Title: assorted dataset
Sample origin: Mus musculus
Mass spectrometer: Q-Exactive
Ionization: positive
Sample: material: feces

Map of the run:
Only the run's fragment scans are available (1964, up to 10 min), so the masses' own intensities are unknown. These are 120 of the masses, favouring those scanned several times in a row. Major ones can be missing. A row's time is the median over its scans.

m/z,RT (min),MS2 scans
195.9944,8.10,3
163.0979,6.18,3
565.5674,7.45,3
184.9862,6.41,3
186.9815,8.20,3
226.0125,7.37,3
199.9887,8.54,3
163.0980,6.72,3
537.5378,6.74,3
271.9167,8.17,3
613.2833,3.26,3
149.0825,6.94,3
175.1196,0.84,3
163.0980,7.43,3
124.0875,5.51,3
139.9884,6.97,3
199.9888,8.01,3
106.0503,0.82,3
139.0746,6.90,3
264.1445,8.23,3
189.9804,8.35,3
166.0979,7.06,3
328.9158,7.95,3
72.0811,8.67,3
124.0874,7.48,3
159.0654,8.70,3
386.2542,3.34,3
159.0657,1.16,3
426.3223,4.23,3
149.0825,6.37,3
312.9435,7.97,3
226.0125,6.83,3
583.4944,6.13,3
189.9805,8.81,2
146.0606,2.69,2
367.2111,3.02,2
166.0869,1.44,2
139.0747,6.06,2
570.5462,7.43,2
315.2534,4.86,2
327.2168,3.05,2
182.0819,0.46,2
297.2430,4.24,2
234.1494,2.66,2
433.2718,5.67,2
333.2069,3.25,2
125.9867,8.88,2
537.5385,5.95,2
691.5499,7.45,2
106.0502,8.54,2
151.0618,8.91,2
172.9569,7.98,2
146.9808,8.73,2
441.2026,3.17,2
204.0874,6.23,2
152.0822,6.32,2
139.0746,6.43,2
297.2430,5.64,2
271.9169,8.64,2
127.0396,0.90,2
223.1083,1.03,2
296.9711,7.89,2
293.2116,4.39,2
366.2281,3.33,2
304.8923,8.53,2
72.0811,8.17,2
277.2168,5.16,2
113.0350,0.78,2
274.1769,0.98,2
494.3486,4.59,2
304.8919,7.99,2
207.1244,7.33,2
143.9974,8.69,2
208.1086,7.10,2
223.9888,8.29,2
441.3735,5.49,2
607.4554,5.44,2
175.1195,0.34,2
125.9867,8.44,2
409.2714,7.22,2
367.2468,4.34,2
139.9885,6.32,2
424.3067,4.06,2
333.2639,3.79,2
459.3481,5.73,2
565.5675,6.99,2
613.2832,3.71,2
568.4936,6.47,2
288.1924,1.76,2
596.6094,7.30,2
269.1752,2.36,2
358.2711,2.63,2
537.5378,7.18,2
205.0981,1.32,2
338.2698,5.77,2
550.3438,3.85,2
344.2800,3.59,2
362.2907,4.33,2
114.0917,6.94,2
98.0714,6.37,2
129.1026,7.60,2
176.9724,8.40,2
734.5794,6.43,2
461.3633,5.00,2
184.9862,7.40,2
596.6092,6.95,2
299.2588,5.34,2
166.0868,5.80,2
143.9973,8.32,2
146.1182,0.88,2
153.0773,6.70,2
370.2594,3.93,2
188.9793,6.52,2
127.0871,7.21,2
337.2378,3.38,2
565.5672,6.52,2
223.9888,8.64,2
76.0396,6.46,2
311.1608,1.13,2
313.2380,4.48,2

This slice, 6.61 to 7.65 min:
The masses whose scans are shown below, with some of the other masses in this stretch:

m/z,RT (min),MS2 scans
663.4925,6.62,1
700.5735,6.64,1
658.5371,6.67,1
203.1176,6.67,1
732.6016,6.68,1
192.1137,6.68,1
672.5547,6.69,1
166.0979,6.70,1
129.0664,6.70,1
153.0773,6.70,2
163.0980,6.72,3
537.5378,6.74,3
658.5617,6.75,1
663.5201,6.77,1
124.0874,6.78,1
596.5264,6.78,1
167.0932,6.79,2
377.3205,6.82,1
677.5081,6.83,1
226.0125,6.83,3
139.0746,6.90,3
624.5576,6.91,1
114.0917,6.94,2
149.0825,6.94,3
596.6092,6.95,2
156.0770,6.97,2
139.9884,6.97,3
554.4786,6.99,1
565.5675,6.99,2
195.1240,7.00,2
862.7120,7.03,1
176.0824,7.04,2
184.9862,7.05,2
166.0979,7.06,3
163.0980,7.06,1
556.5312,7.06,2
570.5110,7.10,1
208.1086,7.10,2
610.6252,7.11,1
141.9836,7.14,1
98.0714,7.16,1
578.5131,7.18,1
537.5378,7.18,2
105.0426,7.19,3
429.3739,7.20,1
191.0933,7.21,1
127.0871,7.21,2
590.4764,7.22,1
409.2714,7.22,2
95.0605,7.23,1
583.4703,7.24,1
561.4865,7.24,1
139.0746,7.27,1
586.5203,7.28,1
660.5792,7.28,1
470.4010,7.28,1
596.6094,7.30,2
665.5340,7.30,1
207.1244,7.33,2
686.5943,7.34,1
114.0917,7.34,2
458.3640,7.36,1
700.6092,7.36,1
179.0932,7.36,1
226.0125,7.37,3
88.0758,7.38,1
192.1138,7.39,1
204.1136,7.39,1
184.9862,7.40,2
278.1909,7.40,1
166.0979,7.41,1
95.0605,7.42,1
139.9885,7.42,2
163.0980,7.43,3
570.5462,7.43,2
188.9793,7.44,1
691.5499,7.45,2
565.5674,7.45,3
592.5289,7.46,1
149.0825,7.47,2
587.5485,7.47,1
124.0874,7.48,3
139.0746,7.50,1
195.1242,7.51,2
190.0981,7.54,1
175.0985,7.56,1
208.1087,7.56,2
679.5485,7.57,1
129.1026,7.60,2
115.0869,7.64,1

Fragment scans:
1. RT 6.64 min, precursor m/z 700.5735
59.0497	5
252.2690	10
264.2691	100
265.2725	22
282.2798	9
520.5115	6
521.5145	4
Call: The fragments point to hexosylceramide: HexCer 18:1;O2/16:0, C40H77NO8, [M+H]+. Double-bond positions are not determined.
Peaks: 59.0497 = C3H7O+; 252.2690 = C17H34N+; 264.2691 = C18H34N+; 282.2798 = C18H36NO+; 520.5115 = C34H66NO2+

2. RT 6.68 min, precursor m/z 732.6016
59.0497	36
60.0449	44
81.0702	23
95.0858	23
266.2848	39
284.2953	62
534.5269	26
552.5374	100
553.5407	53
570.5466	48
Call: Lipid HexCer 35:0;O3 (C41H81NO9, [M+H]+); chains and positions are not fixed. Estimated probability 0.95.
Peaks: 59.0497 = C3H7O+; 60.0449 = C2H6NO+; 81.0702 = C6H9+; 95.0858 = C7H11+; 266.2848 = C18H36N+; 284.2953 = C18H38NO+; 534.5269 = C35H68NO2+; 552.5374 = C35H70NO3+; 570.5466 = C35H72NO4+

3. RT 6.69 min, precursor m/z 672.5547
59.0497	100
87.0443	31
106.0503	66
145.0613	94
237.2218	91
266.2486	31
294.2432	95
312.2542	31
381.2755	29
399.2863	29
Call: Ion C37H74N3O7+, likely [M+NH4]+ of C37H70N2O7; structure open. Estimated probability 0.98.
Ranked candidates for C37H70N2O7 [M+NH4]+: CCCCCCCCCCCCCCCC(=O)OC(CCCCCCCC)CCCCCCC(=O)NCC(=O)NC(CO)C(=O)O, p=0.05; CC(C)CCCCCCCCCCCCC(=O)OC(CCCCCCCCCCC(C)C)CC(=O)NCC(=O)NC(CO)C(=O)O (in silico), p=0.05; CCCCCCCCCCCCCCCC(=O)OC(CCCCCCCCCCCCC)CC(=O)NCC(=O)NC(CO)C(=O)O (in silico), p=0.04; something else, p=0.86
Peaks: 59.0497 = C3H7O+; 87.0443 = C4H7O2+; 106.0503 = C3H8NO3+; 145.0613 = C5H9N2O3+; 237.2218 = C16H29O+; 266.2486 = C17H32NO+; 294.2432 = C18H32NO2+; 312.2542 = C18H34NO3+; 399.2863 = C21H39N2O5+

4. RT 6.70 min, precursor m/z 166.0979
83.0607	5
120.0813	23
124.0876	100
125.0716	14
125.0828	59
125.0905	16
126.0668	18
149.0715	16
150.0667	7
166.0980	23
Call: The ion is C8H12N3O+. Estimated probability 0.96.
Peaks: 83.0607 = C4H7N2+ (loss of C4H5NO); 124.0876 = C6H10N3+ (loss of C2H2O); 125.0716 = C6H9N2O+ (loss of C2H3N); 126.0668 = C5H8N3O+ (loss of C3H4); 149.0715 = C8H9N2O+ (loss of NH3); 150.0667 = C7H8N3O+ (loss of CH4); 166.0980 = precursor

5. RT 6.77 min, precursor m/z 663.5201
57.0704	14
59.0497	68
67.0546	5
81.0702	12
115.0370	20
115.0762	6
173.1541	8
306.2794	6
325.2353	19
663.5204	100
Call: Tentative composition C38H72NaO7+. This ion alone may not settle the call. Estimated probability 0.70.
Peaks: 57.0704 = C4H9+; 59.0497 = C3H7O+; 67.0546 = C5H7+; 81.0702 = C6H9+; 115.0370 = C3H8NaO3+; 115.0762 = C6H11O2+; 173.1541 = C10H21O2+; 325.2353 = C17H34NaO4+; 663.5204 = precursor

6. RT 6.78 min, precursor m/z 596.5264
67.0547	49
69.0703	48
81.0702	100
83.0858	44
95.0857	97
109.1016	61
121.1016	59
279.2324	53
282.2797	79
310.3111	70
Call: The ion is C36H70NO5+. Estimated probability 0.99.
Peaks: 67.0547 = C5H7+; 69.0703 = C5H9+; 81.0702 = C6H9+; 83.0858 = C6H11+; 95.0857 = C7H11+; 109.1016 = C8H13+; 279.2324 = C18H31O2+; 282.2797 = C18H36NO+; 310.3111 = C20H40NO+

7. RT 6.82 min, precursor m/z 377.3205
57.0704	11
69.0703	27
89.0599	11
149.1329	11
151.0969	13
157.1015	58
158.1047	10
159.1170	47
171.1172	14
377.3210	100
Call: The ion is C28H41+. Estimated probability 0.99.
Ranked candidates for C28H44O2 [M+H-2H2O]+: CC1=C(C=CC2=CCCC3(C)C2CCC3C(C)C=CC(C)C(C)C)CC(O)CC1O, p=0.06; CC(C)C(C)C=CC(C)C1CCC2C3=C(CCC21C)C1(C)CCC(O)CC1(O)C=C3 (in silico), p=0.05; something else, p=0.89
Peaks: 57.0704 = C4H9+; 69.0703 = C5H9+; 149.1329 = C11H17+; 157.1015 = C12H13+; 159.1170 = C12H15+; 171.1172 = C13H15+; 377.3210 = precursor

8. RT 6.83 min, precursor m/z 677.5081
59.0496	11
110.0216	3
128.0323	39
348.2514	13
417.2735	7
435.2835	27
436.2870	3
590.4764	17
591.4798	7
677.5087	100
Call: Ion C37H70N2NaO7+, likely [M+Na]+ of C37H70N2O7; structure open. Estimated probability 0.98.
Ranked candidates for C37H70N2O7 [M+Na]+: CC(C)CCCCCCCCCCCC(=O)OC(CCCCCCCCCCCC(C)C)CC(=O)NCC(=O)NC(CO)C(=O)O, p=0.44; NAGlySer 15:0/17:0, CCCCCCCCCCCCCCC(=O)OC(CCCCCCCC)CCCCCCCC(=O)NCC(=O)NC(CO)C(=O)O, p=0.16; CCCC(C)CCCCCCCCCC(CC(=O)NCC(=O)NC(CO)C(=O)O)OC(=O)CCCCCCCCCCCC(C)C, p=0.05; something else, p=0.35
Peaks: 59.0496 = C3H7O+; 110.0216 = C3H5NNaO2+; 128.0323 = C3H7NNaO3+; 348.2514 = C19H35NNaO3+; 417.2735 = C22H38N2NaO4+; 435.2835 = C22H40N2NaO5+; 590.4764 = C34H65NNaO5+ (loss of C3H5NO2); 677.5087 = precursor

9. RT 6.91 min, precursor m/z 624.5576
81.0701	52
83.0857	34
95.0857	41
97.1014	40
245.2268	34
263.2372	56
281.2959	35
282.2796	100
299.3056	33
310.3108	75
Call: Tentative composition C38H74NO5+. This ion alone may not settle the call. Estimated probability 0.70.
Peaks: 81.0701 = C6H9+; 83.0857 = C6H11+; 95.0857 = C7H11+; 97.1014 = C7H13+; 245.2268 = C18H29+; 263.2372 = C18H31O+; 282.2796 = C18H36NO+; 310.3108 = C20H40NO+

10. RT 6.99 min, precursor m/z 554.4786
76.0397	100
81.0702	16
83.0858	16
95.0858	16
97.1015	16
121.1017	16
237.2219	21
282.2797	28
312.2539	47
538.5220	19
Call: The ion is C33H64NO5+. Estimated probability 1.00.
Peaks: 76.0397 = C2H6NO2+; 81.0702 = C6H9+; 83.0858 = C6H11+; 95.0858 = C7H11+; 97.1015 = C7H13+; 237.2219 = C16H29O+; 282.2797 = C18H36NO+; 312.2539 = C18H34NO3+

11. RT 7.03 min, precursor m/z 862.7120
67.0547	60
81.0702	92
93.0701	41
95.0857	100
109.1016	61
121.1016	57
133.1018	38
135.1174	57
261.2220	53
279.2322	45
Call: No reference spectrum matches. No formula scored well. Fragments with one fitting formula: 135.1174 C10H15+, 133.1018 C10H13+, 109.1016 C8H13+, 95.0857 C7H11+, 93.0701 C7H9+, 81.0702 C6H9+, 67.0547 C5H7+.

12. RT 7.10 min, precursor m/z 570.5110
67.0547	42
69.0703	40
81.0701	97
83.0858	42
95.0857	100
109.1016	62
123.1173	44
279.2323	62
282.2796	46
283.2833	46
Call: The ion is C34H68NO5+. Estimated probability 0.99. Class: Fatty Acyls.
Peaks: 67.0547 = C5H7+; 69.0703 = C5H9+; 81.0701 = C6H9+; 83.0858 = C6H11+; 95.0857 = C7H11+; 109.1016 = C8H13+; 123.1173 = C9H15+; 279.2323 = C18H31O2+; 282.2796 = C18H36NO+

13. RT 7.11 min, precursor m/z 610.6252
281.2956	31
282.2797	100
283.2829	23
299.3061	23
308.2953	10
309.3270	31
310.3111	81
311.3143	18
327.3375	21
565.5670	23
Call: The ion is C38H80N3O2+. This ion alone may not settle the call. Estimated probability 0.92.
Peaks: 281.2956 = C18H37N2+; 282.2797 = C18H36NO+; 299.3061 = C18H39N2O+; 308.2953 = C20H38NO+; 309.3270 = C20H41N2+; 310.3111 = C20H40NO+; 327.3375 = C20H43N2O+; 565.5670 = C36H73N2O2+ (loss of C2H7N)

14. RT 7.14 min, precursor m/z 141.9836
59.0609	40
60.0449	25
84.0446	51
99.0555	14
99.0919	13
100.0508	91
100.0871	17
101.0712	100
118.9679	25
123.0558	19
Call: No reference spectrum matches. No formula scored well.

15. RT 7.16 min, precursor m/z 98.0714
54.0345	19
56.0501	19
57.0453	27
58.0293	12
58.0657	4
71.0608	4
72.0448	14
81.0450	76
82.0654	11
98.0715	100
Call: The ion is C4H8N3+. Estimated probability 1.00.
Peaks: 54.0345 = C3H4N+ (loss of CH4N2); 56.0501 = C3H6N+ (loss of CH2N2); 57.0453 = C2H5N2+ (loss of C2H3N); 58.0657 = C3H8N+ (loss of CN2); 71.0608 = C3H7N2+ (loss of HCN); 81.0450 = C4H5N2+ (loss of NH3); 98.0715 = precursor

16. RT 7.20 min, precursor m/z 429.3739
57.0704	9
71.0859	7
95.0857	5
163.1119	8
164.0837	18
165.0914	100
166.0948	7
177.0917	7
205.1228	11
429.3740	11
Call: The ion is C29H49O2+. Estimated probability 0.98. Class: Prenol lipids.
Ranked candidates for C29H48O2 [M+H]+: Cc1c(C)c2c(c(C)c1O)CCC(C)(C=CCC(C)CCCC(C)CCCC(C)C)O2, p=0.26; something else, p=0.74
Peaks: 57.0704 = C4H9+; 71.0859 = C5H11+; 95.0857 = C7H11+; 163.1119 = C11H15O+; 164.0837 = C10H12O2+•; 165.0914 = C10H13O2+; 177.0917 = C11H13O2+; 205.1228 = C13H17O2+; 429.3740 = precursor

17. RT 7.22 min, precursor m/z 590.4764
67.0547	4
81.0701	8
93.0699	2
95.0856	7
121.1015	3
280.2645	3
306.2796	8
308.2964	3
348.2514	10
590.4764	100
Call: Ion C34H65NNaO5+, likely [M+Na]+ of C34H65NO5; structure open. This ion alone may not settle the call. Estimated probability 0.93.
Peaks: 67.0547 = C5H7+; 81.0701 = C6H9+; 93.0699 = C7H9+; 95.0856 = C7H11+; 280.2645 = C18H34NO+; 306.2796 = C20H36NO+; 308.2964 = C20H38NO+; 348.2514 = C19H35NNaO3+; 590.4764 = precursor

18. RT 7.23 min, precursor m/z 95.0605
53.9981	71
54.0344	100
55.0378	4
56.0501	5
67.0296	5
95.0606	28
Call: The ion is C5H7N2+. Estimated probability 1.00.
Peaks: 54.0344 = C3H4N+ (loss of C2H3N); 56.0501 = C3H6N+ (loss of C2HN); 67.0296 = C3H3N2+ (loss of C2H4); 95.0606 = precursor

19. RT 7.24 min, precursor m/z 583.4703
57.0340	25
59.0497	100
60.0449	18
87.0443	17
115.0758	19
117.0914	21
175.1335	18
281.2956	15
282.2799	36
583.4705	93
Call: The ion is C36H64NaO4+. This ion alone may not settle the call. Estimated probability 0.98.
Peaks: 57.0340 = C3H5O+; 59.0497 = C3H7O+; 87.0443 = C4H7O2+; 115.0758 = C6H11O2+; 117.0914 = C6H13O2+; 175.1335 = C9H19O3+; 583.4705 = precursor

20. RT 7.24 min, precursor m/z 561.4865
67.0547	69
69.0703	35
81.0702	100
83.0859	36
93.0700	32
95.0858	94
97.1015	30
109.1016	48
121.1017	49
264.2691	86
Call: The ion is C36H65O4+. Estimated probability 1.00.
Ranked candidates for C36H66O5 [M+H-H2O]+: CCCCCCC(O)CC=CCCCCCCCC(=O)OC(=O)CCCCCCCC=CCC(O)CCCCCC, p=0.04; CCCCCC=CCC(CCCCCCCCC(=O)O)OC(CC=CCCCCC)CCCCCCCCC(=O)O, p=0.04; CCCCCCC(CC=CCCCCCCCC(=O)O)OC(CC=CCCCCCCCC(=O)O)CCCCCC, p=0.04; CCCCCCC(O)CC=CCCCCCCCC(=O)OC(CC=CCCCCCCCC(=O)O)CCCCCC, p=0.03; something else, p=0.85
Peaks: 67.0547 = C5H7+; 69.0703 = C5H9+; 81.0702 = C6H9+; 83.0859 = C6H11+; 93.0700 = C7H9+; 95.0858 = C7H11+; 97.1015 = C7H13+; 109.1016 = C8H13+

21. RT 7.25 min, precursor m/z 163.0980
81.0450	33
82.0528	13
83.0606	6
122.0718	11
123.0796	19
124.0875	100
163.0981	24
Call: The ion is C8H11N4+. Estimated probability 0.94.
Peaks: 81.0450 = C4H5N2+ (loss of C4H6N2); 83.0606 = C4H7N2+ (loss of C4H4N2); 122.0718 = C6H8N3+ (loss of C2H3N); 123.0796 = C6H9N3+•; 124.0875 = C6H10N3+ (loss of C2HN); 163.0981 = precursor

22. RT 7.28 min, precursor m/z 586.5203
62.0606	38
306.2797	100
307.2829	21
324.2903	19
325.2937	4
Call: Ion C38H68NO3+, likely [M+H]+ of C38H67NO3; structure open. Estimated probability 0.92. Class: Fatty Acyls.
Ranked candidates for C38H67NO3 [M+H]+: CCCCCC=CCC=CCCCCCCCC(=O)NCCOC(=O)CCCCCCCC=CCC=CCCCCC (in silico), p=0.17; CCCCCC=CCC=CCCCCCCCC(=O)N(CCO)C(=O)CCCCCCCC=CCC=CCCCCC, p=0.14; something else, p=0.69
Peaks: 62.0606 = C2H8NO+; 306.2797 = C20H36NO+; 324.2903 = C20H38NO2+

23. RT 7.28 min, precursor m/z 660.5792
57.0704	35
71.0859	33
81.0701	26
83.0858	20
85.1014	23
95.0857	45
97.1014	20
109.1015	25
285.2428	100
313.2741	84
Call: Ion C38H78NO7+, likely [M+NH4]+ of C38H74O7; structure open. Estimated probability 0.95. Class: Glycerolipids.
Peaks: 57.0704 = C4H9+; 71.0859 = C5H11+; 81.0701 = C6H9+; 83.0858 = C6H11+; 85.1014 = C6H13+; 95.0857 = C7H11+; 97.1014 = C7H13+; 109.1015 = C8H13+; 285.2428 = C17H33O3+; 313.2741 = C19H37O3+

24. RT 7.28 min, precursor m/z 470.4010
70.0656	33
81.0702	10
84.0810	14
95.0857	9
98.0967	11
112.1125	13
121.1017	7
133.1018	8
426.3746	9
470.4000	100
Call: Tentative composition C31H52NO2+. Estimated probability 0.74.
Peaks: 70.0656 = C4H8N+; 81.0702 = C6H9+; 84.0810 = C5H10N+; 95.0857 = C7H11+; 98.0967 = C6H12N+; 112.1125 = C7H14N+; 133.1018 = C10H13+; 426.3746 = C29H48NO+ (loss of C2H4O); 470.4000 = precursor

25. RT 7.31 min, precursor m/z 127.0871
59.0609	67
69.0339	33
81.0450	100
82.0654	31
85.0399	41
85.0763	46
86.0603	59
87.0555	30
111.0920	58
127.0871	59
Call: The ion is C6H11N2O+. Estimated probability 0.97.
Peaks: 59.0609 = C2H7N2+ (loss of C4H4O); 69.0339 = C4H5O+ (loss of C2H6N2); 81.0450 = C4H5N2+ (loss of C2H6O); 82.0654 = C5H8N+ (loss of CH3NO); 85.0399 = C3H5N2O+ (loss of C3H6); 85.0763 = C4H9N2+ (loss of C2H2O); 86.0603 = C4H8NO+ (loss of C2H3N); 87.0555 = C3H7N2O+ (loss of C3H4); 127.0871 = precursor

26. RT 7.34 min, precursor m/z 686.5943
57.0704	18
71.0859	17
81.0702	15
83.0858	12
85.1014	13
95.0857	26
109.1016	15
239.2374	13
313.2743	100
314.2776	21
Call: Tentative composition C40H80NO7+. Estimated probability 0.85.
Peaks: 57.0704 = C4H9+; 71.0859 = C5H11+; 81.0702 = C6H9+; 83.0858 = C6H11+; 85.1014 = C6H13+; 95.0857 = C7H11+; 109.1016 = C8H13+; 239.2374 = C16H31O+; 313.2743 = C19H37O3+

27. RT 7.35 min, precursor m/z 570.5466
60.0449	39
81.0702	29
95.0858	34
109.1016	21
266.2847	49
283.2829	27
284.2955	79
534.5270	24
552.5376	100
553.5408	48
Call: Lipid Cer 35:0;O3 (C35H71NO4, [M+H]+); chains and positions are not fixed. Estimated probability 0.94.
Peaks: 60.0449 = C2H6NO+; 81.0702 = C6H9+; 95.0858 = C7H11+; 109.1016 = C8H13+; 266.2847 = C18H36N+; 284.2955 = C18H38NO+; 534.5270 = C35H68NO2+ (loss of 2 H2O); 552.5376 = C35H70NO3+ (loss of H2O)

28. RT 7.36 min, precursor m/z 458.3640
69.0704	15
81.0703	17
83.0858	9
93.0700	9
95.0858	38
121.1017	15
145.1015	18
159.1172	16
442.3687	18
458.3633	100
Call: The ion is C29H48NO3+. Estimated probability 0.96.
Peaks: 69.0704 = C5H9+; 81.0703 = C6H9+; 83.0858 = C6H11+; 93.0700 = C7H9+; 95.0858 = C7H11+; 145.1015 = C11H13+; 159.1172 = C12H15+; 458.3633 = precursor

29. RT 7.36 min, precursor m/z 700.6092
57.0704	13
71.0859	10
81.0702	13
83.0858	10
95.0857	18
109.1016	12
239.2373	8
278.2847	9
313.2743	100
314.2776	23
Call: Ion C41H82NO7+, likely [M+NH4]+ of C41H78O7; structure open. Estimated probability 0.74.
Peaks: 57.0704 = C4H9+; 71.0859 = C5H11+; 81.0702 = C6H9+; 83.0858 = C6H11+; 95.0857 = C7H11+; 109.1016 = C8H13+; 239.2373 = C16H31O+; 278.2847 = C19H36N+; 313.2743 = C19H37O3+

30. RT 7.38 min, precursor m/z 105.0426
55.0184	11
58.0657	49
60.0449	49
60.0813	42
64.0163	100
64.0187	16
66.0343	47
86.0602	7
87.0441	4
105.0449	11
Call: The ion is C4H6N2Na+. This ion alone may not settle the call. Estimated probability 0.97.
Peaks: 64.0163 = C2H3NNa+ (loss of C2H3N); 64.0187 = C4H2N+; 66.0343 = C4H4N+ (loss of H2NNa)

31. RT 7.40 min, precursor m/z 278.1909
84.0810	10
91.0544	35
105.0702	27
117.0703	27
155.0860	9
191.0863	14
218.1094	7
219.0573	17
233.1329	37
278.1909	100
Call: Formula C20H23N, ion [M+H]+. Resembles Amitriptyline (C1Cc2ccccc2C(=CCCN(C)C)c2ccccc21) but not peak for peak; possibly an isomer.
Peaks: 84.0810 = C5H10N+; 91.0544 = C7H7+; 105.0702 = C8H9+; 117.0703 = C9H9+; 155.0860 = C12H11+; 191.0863 = C15H11+ (loss of C5H13N); 218.1094 = C17H14+•; 233.1329 = C18H17+ (loss of C2H7N); 278.1909 = precursor

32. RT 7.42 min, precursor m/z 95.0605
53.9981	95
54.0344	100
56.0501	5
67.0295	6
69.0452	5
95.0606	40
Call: The ion is C5H7N2+. Estimated probability 1.00.
Peaks: 54.0344 = C3H4N+ (loss of C2H3N); 56.0501 = C3H6N+ (loss of C2HN); 67.0295 = C3H3N2+ (loss of C2H4); 69.0452 = C3H5N2+ (loss of C2H2); 95.0606 = precursor

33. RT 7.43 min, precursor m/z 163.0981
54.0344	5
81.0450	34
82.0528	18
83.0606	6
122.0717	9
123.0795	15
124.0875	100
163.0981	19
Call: The ion is C8H11N4+. Estimated probability 0.94.
Peaks: 54.0344 = C3H4N+; 81.0450 = C4H5N2+ (loss of C4H6N2); 83.0606 = C4H7N2+ (loss of C4H4N2); 122.0717 = C6H8N3+ (loss of C2H3N); 123.0795 = C6H9N3+•; 124.0875 = C6H10N3+ (loss of C2HN); 163.0981 = precursor

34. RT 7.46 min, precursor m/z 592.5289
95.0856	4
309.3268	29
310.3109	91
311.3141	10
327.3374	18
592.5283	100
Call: Elutes with scan 27, and the two masses fit one molecule, C35H71NO4, as [M+H]+ there and [M+Na]+ here. Likely the lipid Cer 35:0;O3 (C35H71NO4, [M+Na]+). This ion alone may not settle the call. Estimated probability 0.89.
Peaks: 95.0856 = C7H11+; 310.3109 = C20H40NO+; 592.5283 = precursor

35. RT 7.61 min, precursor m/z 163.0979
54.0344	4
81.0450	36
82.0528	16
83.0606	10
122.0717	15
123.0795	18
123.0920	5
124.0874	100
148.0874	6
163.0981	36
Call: The ion is C8H11N4+. Estimated probability 0.94.
Peaks: 54.0344 = C3H4N+; 81.0450 = C4H5N2+ (loss of C4H6N2); 83.0606 = C4H7N2+ (loss of C4H4N2); 122.0717 = C6H8N3+ (loss of C2H3N); 123.0795 = C6H9N3+•; 123.0920 = C7H11N2+ (loss of CN2); 124.0874 = C6H10N3+ (loss of C2HN); 163.0981 = precursor

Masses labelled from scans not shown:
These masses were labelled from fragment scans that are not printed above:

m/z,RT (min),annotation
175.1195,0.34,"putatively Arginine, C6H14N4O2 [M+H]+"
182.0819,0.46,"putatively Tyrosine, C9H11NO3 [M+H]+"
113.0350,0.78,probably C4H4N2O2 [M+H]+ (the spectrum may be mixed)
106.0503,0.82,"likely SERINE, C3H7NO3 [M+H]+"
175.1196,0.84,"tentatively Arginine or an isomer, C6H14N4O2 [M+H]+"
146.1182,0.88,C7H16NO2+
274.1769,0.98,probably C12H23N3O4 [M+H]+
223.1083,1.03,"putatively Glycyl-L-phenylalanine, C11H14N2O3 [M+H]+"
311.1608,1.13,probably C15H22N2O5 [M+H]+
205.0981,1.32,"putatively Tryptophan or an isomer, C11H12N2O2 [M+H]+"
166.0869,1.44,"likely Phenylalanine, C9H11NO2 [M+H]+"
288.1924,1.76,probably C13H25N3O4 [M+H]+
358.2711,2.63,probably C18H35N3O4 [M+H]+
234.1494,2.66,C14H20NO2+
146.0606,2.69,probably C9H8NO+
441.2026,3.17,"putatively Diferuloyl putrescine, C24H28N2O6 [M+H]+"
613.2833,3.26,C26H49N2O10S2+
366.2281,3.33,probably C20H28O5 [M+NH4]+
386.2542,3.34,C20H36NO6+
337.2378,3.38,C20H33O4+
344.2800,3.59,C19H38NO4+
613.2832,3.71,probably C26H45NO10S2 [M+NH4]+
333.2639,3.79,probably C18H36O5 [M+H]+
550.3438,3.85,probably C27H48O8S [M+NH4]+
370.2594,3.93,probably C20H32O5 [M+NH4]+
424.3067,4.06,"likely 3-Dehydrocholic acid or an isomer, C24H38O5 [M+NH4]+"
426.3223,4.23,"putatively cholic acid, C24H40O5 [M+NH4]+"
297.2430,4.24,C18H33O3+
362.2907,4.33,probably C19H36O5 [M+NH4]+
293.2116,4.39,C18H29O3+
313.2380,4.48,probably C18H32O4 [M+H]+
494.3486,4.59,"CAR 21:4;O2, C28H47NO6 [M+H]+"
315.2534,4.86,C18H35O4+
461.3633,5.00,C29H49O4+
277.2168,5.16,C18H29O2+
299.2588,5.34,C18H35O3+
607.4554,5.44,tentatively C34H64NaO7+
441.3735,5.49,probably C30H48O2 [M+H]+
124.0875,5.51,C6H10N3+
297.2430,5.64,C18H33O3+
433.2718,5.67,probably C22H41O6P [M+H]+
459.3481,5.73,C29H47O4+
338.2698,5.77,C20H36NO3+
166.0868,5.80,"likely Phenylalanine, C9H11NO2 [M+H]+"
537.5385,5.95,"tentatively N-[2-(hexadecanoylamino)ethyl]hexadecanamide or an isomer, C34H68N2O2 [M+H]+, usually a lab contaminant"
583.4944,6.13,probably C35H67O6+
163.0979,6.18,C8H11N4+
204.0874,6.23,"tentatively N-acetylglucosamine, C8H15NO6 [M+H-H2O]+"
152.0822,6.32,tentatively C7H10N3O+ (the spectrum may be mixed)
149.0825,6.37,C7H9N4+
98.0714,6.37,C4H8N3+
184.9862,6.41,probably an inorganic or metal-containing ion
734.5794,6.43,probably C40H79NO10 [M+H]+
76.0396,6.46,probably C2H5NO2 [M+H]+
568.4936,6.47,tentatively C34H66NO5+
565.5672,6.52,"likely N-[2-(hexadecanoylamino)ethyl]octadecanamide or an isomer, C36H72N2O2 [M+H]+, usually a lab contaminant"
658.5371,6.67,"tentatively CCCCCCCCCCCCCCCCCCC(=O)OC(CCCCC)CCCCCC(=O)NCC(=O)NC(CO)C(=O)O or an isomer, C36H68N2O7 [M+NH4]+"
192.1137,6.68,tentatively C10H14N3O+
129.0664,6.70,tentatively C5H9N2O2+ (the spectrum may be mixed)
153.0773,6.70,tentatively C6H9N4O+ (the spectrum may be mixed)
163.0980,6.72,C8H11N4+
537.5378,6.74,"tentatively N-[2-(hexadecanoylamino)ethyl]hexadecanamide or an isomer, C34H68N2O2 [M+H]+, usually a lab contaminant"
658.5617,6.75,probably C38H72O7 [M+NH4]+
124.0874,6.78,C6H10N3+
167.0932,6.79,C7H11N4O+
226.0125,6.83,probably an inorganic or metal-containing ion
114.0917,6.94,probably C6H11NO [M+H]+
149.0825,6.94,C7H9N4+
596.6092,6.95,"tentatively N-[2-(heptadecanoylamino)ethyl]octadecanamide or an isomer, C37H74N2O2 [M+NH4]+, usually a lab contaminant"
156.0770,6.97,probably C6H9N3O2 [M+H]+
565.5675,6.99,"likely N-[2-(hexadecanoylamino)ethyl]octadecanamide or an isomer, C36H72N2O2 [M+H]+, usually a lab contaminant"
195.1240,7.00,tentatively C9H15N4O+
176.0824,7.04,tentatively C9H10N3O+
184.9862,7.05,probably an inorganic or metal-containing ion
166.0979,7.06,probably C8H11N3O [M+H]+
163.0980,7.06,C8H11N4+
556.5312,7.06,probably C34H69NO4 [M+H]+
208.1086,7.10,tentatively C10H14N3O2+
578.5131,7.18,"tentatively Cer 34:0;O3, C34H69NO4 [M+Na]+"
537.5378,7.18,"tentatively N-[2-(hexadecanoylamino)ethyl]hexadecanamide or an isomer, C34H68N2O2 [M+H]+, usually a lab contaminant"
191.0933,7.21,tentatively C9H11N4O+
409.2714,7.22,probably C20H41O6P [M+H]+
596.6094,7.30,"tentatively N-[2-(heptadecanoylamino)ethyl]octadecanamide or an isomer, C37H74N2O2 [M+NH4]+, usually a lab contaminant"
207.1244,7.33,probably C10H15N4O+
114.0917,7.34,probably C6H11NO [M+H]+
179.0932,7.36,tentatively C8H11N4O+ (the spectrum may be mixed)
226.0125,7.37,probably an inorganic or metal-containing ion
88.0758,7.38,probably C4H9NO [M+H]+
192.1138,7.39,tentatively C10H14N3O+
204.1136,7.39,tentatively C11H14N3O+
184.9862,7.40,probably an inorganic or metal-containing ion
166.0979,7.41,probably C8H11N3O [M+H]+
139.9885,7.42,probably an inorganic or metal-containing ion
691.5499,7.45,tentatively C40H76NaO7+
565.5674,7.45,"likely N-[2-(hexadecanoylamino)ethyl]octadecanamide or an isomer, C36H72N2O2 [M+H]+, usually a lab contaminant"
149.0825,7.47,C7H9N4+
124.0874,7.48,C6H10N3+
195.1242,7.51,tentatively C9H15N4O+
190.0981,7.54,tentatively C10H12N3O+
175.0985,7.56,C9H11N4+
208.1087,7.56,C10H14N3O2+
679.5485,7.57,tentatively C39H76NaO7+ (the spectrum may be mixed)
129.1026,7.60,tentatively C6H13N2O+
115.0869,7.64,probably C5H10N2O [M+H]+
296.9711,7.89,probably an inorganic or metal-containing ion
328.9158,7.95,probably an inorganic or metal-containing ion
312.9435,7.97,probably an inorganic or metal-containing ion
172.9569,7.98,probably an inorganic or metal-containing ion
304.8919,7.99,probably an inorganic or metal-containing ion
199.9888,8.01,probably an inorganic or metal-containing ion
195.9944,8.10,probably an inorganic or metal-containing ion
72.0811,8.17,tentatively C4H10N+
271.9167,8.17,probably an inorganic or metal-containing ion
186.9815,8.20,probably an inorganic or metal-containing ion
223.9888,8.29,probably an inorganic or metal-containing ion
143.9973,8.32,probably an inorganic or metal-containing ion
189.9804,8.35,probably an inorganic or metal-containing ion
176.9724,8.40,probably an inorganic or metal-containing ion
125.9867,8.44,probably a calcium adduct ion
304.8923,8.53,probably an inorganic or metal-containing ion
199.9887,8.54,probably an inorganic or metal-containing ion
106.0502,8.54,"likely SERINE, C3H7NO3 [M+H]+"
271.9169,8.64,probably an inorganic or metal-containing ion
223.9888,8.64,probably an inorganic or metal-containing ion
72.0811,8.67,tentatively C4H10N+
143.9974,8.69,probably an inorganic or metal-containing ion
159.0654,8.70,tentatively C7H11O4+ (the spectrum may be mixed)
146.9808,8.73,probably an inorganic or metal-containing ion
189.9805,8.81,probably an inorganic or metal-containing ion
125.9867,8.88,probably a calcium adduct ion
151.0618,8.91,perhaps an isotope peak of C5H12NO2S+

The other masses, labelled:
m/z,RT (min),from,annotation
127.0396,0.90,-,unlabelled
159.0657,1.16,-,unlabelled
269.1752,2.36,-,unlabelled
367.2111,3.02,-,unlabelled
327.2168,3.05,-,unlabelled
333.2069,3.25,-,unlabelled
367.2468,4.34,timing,probably [M+Na]+ of the molecule that gives 362.2907 (C19H36O5)
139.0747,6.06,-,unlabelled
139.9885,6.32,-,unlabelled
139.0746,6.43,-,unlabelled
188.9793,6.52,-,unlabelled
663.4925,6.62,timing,probably [M+Na]+ of the molecule that gives 658.5371 (C36H68N2O7)
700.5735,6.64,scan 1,"HexCer 18:1;O2/16:0, C40H77NO8 [M+H]+"
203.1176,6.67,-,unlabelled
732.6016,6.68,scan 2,"HexCer 35:0;O3, C41H81NO9 [M+H]+"
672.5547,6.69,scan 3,probably C37H70N2O7 [M+NH4]+
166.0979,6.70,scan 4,C8H12N3O+
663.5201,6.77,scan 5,tentatively C38H72NaO7+
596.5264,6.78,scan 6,C36H70NO5+
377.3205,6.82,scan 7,C28H41+
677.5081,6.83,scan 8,probably C37H70N2O7 [M+Na]+
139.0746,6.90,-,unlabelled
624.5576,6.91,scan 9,tentatively C38H74NO5+
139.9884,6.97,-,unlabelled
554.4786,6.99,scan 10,C33H64NO5+
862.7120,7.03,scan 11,unlabelled
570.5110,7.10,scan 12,C34H68NO5+
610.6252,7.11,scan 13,probably C38H80N3O2+
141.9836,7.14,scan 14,unlabelled
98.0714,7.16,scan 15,C4H8N3+
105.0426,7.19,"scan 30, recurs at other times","probably C4H6N2Na+ (perhaps background, or a peak's tail)"
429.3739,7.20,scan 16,C29H49O2+
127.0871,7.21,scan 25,C6H11N2O+
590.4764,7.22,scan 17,probably C34H65NO5 [M+Na]+
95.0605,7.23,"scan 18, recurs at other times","C5H7N2+ (perhaps background, or a peak's tail)"
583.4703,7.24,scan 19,probably C36H64NaO4+
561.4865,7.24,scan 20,C36H65O4+
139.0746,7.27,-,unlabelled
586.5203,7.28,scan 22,probably C38H67NO3 [M+H]+
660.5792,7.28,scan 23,probably C38H74O7 [M+NH4]+
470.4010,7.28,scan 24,tentatively C31H52NO2+
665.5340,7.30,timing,probably [M+Na]+ of the molecule that gives 660.5792 (C38H74O7)
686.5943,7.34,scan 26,tentatively C40H80NO7+
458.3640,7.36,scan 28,C29H48NO3+
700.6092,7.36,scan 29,probably C41H78O7 [M+NH4]+
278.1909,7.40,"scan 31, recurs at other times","tentatively Amitriptyline or an isomer, C20H23N [M+H]+ (perhaps background, or a peak's tail)"
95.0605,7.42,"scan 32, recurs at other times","C5H7N2+ (perhaps background, or a peak's tail)"
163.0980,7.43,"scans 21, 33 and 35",C8H11N4+
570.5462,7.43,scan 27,"Cer 35:0;O3, C35H71NO4 [M+H]+"
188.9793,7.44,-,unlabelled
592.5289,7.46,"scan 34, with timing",probably [M+Na]+ of the molecule that gives 570.5462 (Cer 35:0;O3)
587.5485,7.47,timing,"probably [M+Na]+ of the molecule that gives 565.5674 (likely N-[2-(hexadecanoylamino)ethyl]octadecanamide or an isomer), usually a lab contaminant"
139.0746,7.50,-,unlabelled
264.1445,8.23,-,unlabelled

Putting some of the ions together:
- At 4.33 min, 2 masses probably come from one molecule, C19H36O5: 362.2907 [M+NH4]+ and 367.2468 [M+Na]+.
- At 6.67 min, 2 masses probably come from one molecule, tentatively CCCCCCCCCCCCCCCCCCC(=O)OC(CCCCC)CCCCCC(=O)NCC(=O)NC(CO)C(=O)O or an isomer (C36H68N2O7): 658.5371 [M+NH4]+ and 663.4925 [M+Na]+.
- At 7.28 min, 2 masses probably come from one molecule, C38H74O7: 660.5792 [M+NH4]+ and 665.5340 [M+Na]+.
- At 7.43 min, 2 masses probably come from one molecule, Cer 35:0;O3 (C35H71NO4): 570.5462 [M+H]+ and 592.5289 [M+Na]+.
- At 7.45 min, 2 masses probably come from one molecule, likely N-[2-(hexadecanoylamino)ethyl]octadecanamide or an isomer (C36H72N2O2), usually a lab contaminant: 565.5674 [M+H]+ and 587.5485 [M+Na]+.